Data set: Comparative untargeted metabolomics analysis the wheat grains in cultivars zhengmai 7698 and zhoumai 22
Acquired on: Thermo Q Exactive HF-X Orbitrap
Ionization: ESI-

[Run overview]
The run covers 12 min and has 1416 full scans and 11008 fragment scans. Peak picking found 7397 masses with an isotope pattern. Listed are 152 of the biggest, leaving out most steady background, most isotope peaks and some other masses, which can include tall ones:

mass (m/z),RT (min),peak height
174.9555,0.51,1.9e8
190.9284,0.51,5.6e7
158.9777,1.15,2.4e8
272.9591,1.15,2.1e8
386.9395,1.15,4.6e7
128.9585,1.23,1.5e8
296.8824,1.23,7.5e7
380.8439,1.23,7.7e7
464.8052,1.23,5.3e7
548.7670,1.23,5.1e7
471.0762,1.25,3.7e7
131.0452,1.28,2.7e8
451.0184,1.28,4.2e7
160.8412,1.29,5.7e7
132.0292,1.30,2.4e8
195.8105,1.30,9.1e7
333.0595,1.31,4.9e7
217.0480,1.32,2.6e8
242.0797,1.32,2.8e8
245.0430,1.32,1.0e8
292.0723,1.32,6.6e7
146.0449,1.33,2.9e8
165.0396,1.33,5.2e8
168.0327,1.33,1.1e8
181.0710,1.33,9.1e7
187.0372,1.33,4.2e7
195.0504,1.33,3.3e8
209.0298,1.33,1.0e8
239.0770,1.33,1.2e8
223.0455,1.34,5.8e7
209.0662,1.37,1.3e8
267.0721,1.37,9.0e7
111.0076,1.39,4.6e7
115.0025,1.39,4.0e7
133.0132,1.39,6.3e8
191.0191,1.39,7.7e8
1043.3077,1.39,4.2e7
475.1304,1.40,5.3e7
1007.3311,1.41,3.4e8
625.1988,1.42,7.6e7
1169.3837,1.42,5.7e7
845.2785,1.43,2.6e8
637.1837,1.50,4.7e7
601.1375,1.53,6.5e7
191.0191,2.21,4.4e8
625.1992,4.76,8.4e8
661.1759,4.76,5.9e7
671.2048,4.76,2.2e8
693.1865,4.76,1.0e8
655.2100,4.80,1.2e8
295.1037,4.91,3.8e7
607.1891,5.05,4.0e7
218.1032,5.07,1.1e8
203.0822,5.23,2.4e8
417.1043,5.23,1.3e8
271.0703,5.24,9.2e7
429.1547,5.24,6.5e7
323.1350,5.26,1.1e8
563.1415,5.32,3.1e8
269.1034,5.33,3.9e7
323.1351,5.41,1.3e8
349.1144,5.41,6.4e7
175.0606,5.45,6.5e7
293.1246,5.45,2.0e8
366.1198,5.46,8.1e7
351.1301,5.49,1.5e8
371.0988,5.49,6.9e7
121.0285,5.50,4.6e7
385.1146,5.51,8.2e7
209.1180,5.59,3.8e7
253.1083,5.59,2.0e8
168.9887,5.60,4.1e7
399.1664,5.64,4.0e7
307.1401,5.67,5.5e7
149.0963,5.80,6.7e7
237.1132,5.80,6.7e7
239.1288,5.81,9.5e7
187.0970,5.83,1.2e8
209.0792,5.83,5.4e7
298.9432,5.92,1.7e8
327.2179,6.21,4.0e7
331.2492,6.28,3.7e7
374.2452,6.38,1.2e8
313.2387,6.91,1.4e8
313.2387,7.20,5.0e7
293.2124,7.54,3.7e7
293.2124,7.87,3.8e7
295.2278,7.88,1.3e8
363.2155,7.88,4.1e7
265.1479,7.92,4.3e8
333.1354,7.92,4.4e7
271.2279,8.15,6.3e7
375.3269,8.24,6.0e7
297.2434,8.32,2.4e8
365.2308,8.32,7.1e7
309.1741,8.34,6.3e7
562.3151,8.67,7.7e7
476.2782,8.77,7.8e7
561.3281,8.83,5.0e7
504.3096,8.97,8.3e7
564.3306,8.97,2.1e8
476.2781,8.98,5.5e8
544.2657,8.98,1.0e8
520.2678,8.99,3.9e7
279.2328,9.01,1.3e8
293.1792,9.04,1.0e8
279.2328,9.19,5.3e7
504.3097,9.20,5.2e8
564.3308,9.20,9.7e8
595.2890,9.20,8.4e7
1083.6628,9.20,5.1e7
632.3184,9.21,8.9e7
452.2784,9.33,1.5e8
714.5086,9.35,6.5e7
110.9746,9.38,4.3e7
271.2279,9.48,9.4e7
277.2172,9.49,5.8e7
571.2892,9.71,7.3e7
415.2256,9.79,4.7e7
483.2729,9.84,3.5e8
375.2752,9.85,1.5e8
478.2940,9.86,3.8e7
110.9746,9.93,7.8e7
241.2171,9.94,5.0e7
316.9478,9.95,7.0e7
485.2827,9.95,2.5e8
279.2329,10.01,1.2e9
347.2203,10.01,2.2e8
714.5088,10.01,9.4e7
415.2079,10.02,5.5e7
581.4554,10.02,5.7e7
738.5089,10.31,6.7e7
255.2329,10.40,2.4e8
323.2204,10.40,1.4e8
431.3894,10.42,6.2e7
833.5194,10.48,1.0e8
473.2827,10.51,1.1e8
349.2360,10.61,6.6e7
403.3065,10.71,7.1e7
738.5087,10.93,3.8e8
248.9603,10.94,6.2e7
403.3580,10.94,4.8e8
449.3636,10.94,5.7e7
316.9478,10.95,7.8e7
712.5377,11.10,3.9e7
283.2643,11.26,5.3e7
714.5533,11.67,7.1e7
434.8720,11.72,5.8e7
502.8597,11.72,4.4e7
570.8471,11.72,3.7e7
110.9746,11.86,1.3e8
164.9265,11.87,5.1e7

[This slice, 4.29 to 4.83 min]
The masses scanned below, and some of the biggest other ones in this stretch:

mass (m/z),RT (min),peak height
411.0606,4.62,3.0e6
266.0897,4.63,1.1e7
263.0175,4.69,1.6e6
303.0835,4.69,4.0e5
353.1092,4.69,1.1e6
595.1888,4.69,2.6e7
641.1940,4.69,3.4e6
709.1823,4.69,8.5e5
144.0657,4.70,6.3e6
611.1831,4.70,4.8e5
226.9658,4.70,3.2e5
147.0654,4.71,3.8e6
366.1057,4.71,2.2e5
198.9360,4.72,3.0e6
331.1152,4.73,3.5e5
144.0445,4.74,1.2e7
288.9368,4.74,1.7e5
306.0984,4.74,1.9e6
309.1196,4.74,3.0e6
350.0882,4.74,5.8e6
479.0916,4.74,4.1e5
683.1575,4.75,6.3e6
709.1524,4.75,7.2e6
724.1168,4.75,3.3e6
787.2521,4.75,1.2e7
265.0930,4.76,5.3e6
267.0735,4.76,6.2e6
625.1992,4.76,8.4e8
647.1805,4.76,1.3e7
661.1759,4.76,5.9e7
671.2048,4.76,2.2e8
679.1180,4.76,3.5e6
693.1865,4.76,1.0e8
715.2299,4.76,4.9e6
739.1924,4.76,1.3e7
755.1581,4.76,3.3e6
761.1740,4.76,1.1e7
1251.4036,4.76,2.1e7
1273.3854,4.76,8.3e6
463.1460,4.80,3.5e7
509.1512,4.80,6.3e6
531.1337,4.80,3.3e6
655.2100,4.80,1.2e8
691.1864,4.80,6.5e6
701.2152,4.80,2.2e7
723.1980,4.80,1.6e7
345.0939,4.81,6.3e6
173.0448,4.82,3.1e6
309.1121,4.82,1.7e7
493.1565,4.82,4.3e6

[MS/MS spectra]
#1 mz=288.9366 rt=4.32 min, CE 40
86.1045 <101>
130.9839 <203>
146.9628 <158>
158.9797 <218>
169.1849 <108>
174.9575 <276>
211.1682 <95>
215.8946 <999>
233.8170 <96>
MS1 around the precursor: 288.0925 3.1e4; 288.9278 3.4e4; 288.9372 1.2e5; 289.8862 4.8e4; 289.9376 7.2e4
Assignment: Likely inorganic or metal-containing ion. (p = 0.65) The spectrum may be mixed.

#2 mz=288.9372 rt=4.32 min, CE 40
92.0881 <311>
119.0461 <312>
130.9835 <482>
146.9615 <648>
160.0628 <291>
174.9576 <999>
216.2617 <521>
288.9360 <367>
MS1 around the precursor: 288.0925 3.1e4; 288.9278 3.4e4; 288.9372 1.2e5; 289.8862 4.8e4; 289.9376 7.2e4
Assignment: Likely inorganic or metal-containing ion. A better scan would help confirm this. (p = 0.78) The spectrum may be mixed.

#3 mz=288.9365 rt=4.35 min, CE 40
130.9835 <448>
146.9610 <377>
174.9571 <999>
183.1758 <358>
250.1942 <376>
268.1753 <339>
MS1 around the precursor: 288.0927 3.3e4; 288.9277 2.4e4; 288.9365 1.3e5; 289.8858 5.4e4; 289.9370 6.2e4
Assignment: Likely inorganic or metal-containing ion. A better scan would help confirm this. (p = 0.78)

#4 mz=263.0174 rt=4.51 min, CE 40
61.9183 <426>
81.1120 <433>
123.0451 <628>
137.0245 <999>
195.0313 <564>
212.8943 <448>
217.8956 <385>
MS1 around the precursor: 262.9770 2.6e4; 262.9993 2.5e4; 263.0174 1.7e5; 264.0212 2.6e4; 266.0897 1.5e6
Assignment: Composition C10H8NaO7-; not identified further. Another ion of the same compound would help confirm this.

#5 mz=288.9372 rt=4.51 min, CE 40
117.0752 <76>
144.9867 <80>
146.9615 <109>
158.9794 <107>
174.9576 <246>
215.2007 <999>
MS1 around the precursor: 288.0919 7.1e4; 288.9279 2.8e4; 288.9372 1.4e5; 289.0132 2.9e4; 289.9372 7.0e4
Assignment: Likely inorganic or metal-containing ion. A better scan would help confirm this. (p = 0.78)

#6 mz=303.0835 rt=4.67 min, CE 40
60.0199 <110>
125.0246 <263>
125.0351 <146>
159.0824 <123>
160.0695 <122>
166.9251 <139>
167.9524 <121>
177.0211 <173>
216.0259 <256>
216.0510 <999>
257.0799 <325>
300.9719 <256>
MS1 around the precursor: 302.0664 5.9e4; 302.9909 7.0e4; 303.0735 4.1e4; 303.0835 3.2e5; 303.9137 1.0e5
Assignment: Best ion formula, uncertain: C11H15N2O8-.

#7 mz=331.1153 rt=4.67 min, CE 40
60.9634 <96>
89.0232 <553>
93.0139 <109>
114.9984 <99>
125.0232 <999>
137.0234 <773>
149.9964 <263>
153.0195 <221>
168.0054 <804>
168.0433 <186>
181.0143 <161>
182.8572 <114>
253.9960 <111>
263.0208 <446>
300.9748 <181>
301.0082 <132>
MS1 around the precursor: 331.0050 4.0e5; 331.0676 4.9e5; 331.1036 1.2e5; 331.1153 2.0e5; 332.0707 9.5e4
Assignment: Tentative formulas, best first: C13H19N2O8- 0.15. The spectrum may be mixed.

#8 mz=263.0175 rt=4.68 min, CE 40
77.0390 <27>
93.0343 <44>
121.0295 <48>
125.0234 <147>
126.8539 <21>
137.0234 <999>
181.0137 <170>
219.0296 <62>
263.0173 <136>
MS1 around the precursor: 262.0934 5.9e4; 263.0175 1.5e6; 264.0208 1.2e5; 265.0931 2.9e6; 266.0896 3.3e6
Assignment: Composition C10H8NaO7-; not identified further. Another ion of the same compound would help confirm this. (p = 0.92).
Annotated peaks:
- 93.0343 C6H5O-
- 121.0295 C7H5O2-
- 125.0234 C6H5O3-
- 137.0234 C7H5O3-
- 181.0137 C8H5O5- (loss of C2H3NaO2)
- 263.0173 C10H8NaO7- precursor

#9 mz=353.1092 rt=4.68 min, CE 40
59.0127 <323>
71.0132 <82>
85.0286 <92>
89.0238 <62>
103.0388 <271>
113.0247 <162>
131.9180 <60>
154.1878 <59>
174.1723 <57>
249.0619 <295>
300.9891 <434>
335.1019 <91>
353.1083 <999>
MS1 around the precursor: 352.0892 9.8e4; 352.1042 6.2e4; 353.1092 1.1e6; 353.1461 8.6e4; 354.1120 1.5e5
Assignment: Best ion formula, uncertain: C13H21O11-. A better scan would help confirm this.

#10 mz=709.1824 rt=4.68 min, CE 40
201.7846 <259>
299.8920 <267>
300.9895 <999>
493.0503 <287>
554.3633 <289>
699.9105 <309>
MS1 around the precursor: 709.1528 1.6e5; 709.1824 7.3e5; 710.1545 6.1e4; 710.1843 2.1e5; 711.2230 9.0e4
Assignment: Composition C26H36F3O19-; not identified further. Another ion of the same compound would help confirm this.

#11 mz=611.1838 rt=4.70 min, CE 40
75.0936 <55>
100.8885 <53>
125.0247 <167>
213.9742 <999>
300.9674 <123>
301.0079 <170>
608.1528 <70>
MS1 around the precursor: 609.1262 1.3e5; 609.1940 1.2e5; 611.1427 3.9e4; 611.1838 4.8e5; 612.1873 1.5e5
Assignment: Best ion formula, uncertain: C24H35O18-. A better scan would help confirm this. (p = 0.70)

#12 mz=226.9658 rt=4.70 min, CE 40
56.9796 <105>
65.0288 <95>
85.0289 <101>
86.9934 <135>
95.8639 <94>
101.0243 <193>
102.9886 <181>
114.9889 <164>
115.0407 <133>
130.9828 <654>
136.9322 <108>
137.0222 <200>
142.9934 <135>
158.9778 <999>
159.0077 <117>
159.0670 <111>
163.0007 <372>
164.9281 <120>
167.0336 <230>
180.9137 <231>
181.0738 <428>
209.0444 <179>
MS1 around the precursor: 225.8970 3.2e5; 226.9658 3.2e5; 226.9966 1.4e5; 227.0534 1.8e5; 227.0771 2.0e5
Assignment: Likely inorganic or metal-containing ion. (p = 0.80) The spectrum may be mixed.

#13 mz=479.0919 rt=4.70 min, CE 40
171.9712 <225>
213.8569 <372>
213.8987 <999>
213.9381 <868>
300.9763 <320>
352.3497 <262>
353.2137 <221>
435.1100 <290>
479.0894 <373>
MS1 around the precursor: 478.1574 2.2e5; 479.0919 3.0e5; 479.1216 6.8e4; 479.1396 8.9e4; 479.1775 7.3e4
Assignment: Likely inorganic or metal-containing ion. (p = 0.65)

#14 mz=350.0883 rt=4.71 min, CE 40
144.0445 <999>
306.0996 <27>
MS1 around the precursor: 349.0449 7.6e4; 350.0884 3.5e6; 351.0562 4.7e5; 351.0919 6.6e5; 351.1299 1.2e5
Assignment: Best ion formula, uncertain: C16H16NO8-. A better scan would help confirm this. (p = 0.77).
Annotated peaks:
- 144.0445 C9H6NO-

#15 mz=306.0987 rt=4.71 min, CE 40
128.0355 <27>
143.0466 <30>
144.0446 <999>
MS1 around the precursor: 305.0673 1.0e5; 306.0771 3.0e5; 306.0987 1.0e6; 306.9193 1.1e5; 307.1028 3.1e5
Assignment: Best ion formula, uncertain: C15H16NO6-. (p = 0.52).
Ranked candidates for C15H17NO6 [M-H]-:
- beta-glucosyl-8-hydroxyquinoline, OCC1OC(Oc2cccc3cccnc23)C(O)C(O)C1O (25%)
- none of these (75%)
Annotated peaks:
- 144.0446 C9H6NO-

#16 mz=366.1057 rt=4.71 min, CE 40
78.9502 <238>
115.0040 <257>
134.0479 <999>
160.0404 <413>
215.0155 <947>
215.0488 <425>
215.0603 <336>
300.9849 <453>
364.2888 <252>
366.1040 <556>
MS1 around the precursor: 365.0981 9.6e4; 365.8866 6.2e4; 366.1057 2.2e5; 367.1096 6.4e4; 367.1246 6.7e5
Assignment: Composition C14H16N5O7-; not identified further. A better scan would help confirm this.

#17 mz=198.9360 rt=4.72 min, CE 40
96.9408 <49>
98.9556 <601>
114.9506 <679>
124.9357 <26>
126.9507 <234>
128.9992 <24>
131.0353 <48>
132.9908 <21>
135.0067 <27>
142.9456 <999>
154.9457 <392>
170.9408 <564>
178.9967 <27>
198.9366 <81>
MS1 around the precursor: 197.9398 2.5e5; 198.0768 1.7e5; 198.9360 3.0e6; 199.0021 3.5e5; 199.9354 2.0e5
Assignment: Likely inorganic or metal-containing ion. (p = 0.80)

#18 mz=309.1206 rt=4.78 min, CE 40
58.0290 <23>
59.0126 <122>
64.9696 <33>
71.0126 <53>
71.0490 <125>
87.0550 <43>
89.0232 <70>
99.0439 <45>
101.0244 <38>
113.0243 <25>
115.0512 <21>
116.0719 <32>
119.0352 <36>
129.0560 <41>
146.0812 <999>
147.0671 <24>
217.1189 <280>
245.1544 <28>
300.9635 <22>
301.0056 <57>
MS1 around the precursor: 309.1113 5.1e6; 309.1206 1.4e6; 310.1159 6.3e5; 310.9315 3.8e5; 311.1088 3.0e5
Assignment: Tentative formulas, best first: C13H17N4O5- 0.41. The spectrum may be mixed.

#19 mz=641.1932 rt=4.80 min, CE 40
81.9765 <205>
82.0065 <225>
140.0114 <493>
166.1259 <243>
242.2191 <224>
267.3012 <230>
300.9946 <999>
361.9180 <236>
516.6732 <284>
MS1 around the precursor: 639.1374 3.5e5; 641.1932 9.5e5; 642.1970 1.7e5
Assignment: Composition C25H37O19-; not identified further. Another ion of the same compound would help confirm this. Some main peaks are unassigned, so the spectrum may be mixed.

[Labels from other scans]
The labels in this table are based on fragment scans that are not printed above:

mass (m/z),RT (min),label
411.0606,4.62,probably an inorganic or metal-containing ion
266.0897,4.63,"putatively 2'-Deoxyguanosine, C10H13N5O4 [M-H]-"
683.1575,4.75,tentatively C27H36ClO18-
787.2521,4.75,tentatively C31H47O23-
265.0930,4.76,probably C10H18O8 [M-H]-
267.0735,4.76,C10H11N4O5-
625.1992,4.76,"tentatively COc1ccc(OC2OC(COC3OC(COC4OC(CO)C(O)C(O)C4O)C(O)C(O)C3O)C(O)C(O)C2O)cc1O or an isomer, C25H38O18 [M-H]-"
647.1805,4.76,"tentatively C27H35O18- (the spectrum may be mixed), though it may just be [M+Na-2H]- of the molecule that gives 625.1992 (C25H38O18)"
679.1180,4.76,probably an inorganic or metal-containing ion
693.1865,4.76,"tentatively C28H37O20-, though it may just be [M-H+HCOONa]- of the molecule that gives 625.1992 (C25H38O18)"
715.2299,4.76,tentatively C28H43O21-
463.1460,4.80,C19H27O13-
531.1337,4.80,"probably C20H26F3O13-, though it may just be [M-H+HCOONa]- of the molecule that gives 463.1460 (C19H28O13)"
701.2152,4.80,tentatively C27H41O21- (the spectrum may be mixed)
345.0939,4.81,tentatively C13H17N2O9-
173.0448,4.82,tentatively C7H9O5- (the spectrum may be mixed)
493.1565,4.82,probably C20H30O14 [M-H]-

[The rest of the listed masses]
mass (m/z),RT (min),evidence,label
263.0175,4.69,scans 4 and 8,probably C10H8NaO7-
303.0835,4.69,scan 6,tentatively C11H15N2O8-
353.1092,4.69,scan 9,tentatively C13H21O11-
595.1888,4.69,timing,probably [M-H]- of the molecule that gives 641.1940 (C24H36O17)
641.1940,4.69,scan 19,"probably C25H37O19- (the spectrum may be mixed), which with 595.1888 fits [M+HCOO]- of C24H36O17"
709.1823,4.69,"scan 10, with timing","probably C26H36F3O19-, though it may just be [M+HCOO+HCOONa]- of the molecule that gives 641.1940 (C24H36O17)"
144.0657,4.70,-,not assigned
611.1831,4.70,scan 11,tentatively C24H35O18-
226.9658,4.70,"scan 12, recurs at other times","probably an inorganic or metal-containing ion (perhaps background, or a peak's tail)"
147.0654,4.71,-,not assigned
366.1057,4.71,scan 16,probably C14H16N5O7-
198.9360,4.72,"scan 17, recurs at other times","probably an inorganic or metal-containing ion (perhaps background, or a peak's tail)"
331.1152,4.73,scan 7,not assigned
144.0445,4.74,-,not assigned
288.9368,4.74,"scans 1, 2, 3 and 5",probably an inorganic or metal-containing ion
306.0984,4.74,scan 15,tentatively C15H16NO6-
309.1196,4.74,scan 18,not assigned
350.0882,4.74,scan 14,tentatively C16H16NO8-
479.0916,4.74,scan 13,probably an inorganic or metal-containing ion
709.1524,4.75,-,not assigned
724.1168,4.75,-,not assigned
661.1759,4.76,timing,probably [M+Cl]- of the molecule that gives 625.1992 (C25H38O18)
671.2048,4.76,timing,probably [M+HCOO]- of the molecule that gives 625.1992 (C25H38O18)
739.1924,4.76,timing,probably [M+CF3COO]- of the molecule that gives 625.1992 (C25H38O18)
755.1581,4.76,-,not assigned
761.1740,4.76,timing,probably [M+CF3COO]- of the molecule that gives 683.1575 (tentatively C27H36O18)
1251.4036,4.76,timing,probably [2M-H]- of the molecule that gives 625.1992 (C25H38O18)
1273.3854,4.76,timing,probably [2M+Na-2H]- of the molecule that gives 625.1992 (C25H38O18)
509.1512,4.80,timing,probably [M+HCOO]- of the molecule that gives 463.1460 (C19H28O13)
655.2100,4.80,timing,probably [M-H]- of the molecule that gives 701.2152 (tentatively C26H40O19)
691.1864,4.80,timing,probably [M+Cl]- of the molecule that gives 701.2152 (tentatively C26H40O19)
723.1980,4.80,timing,probably [M-H+HCOONa]- of the molecule that gives 701.2152 (tentatively C26H40O19)
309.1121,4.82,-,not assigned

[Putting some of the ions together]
- At 4.69 min, 2 masses probably come from one molecule, C24H36O17: 641.1940 [M+HCOO]- and 595.1888 [M-H]-.
- At 4.75 min, 2 masses probably come from one molecule, C27H36O18: 683.1575 [M+Cl]- and 761.1740 [M+CF3COO]-.
- At 4.76 min, 6 masses probably come from one molecule, tentatively COc1ccc(OC2OC(COC3OC(COC4OC(CO)C(O)C(O)C4O)C(O)C(O)C3O)C(O)C(O)C2O)cc1O or an isomer (C25H38O18): 625.1992 [M-H]-, 671.2048 [M+HCOO]-, 661.1759 [M+Cl]-, 739.1924 [M+CF3COO]-, 1251.4036 [2M-H]- and 1273.3854 [2M+Na-2H]-.
- At 4.80 min, 2 masses probably come from one molecule, C19H28O13: 463.1460 [M-H]- and 509.1512 [M+HCOO]-.
- At 4.80 min, 4 masses probably come from one molecule, C26H40O19: 701.2152 [M+HCOO]-, 655.2100 [M-H]-, 691.1864 [M+Cl]- and 723.1980 [M-H+HCOONa]-.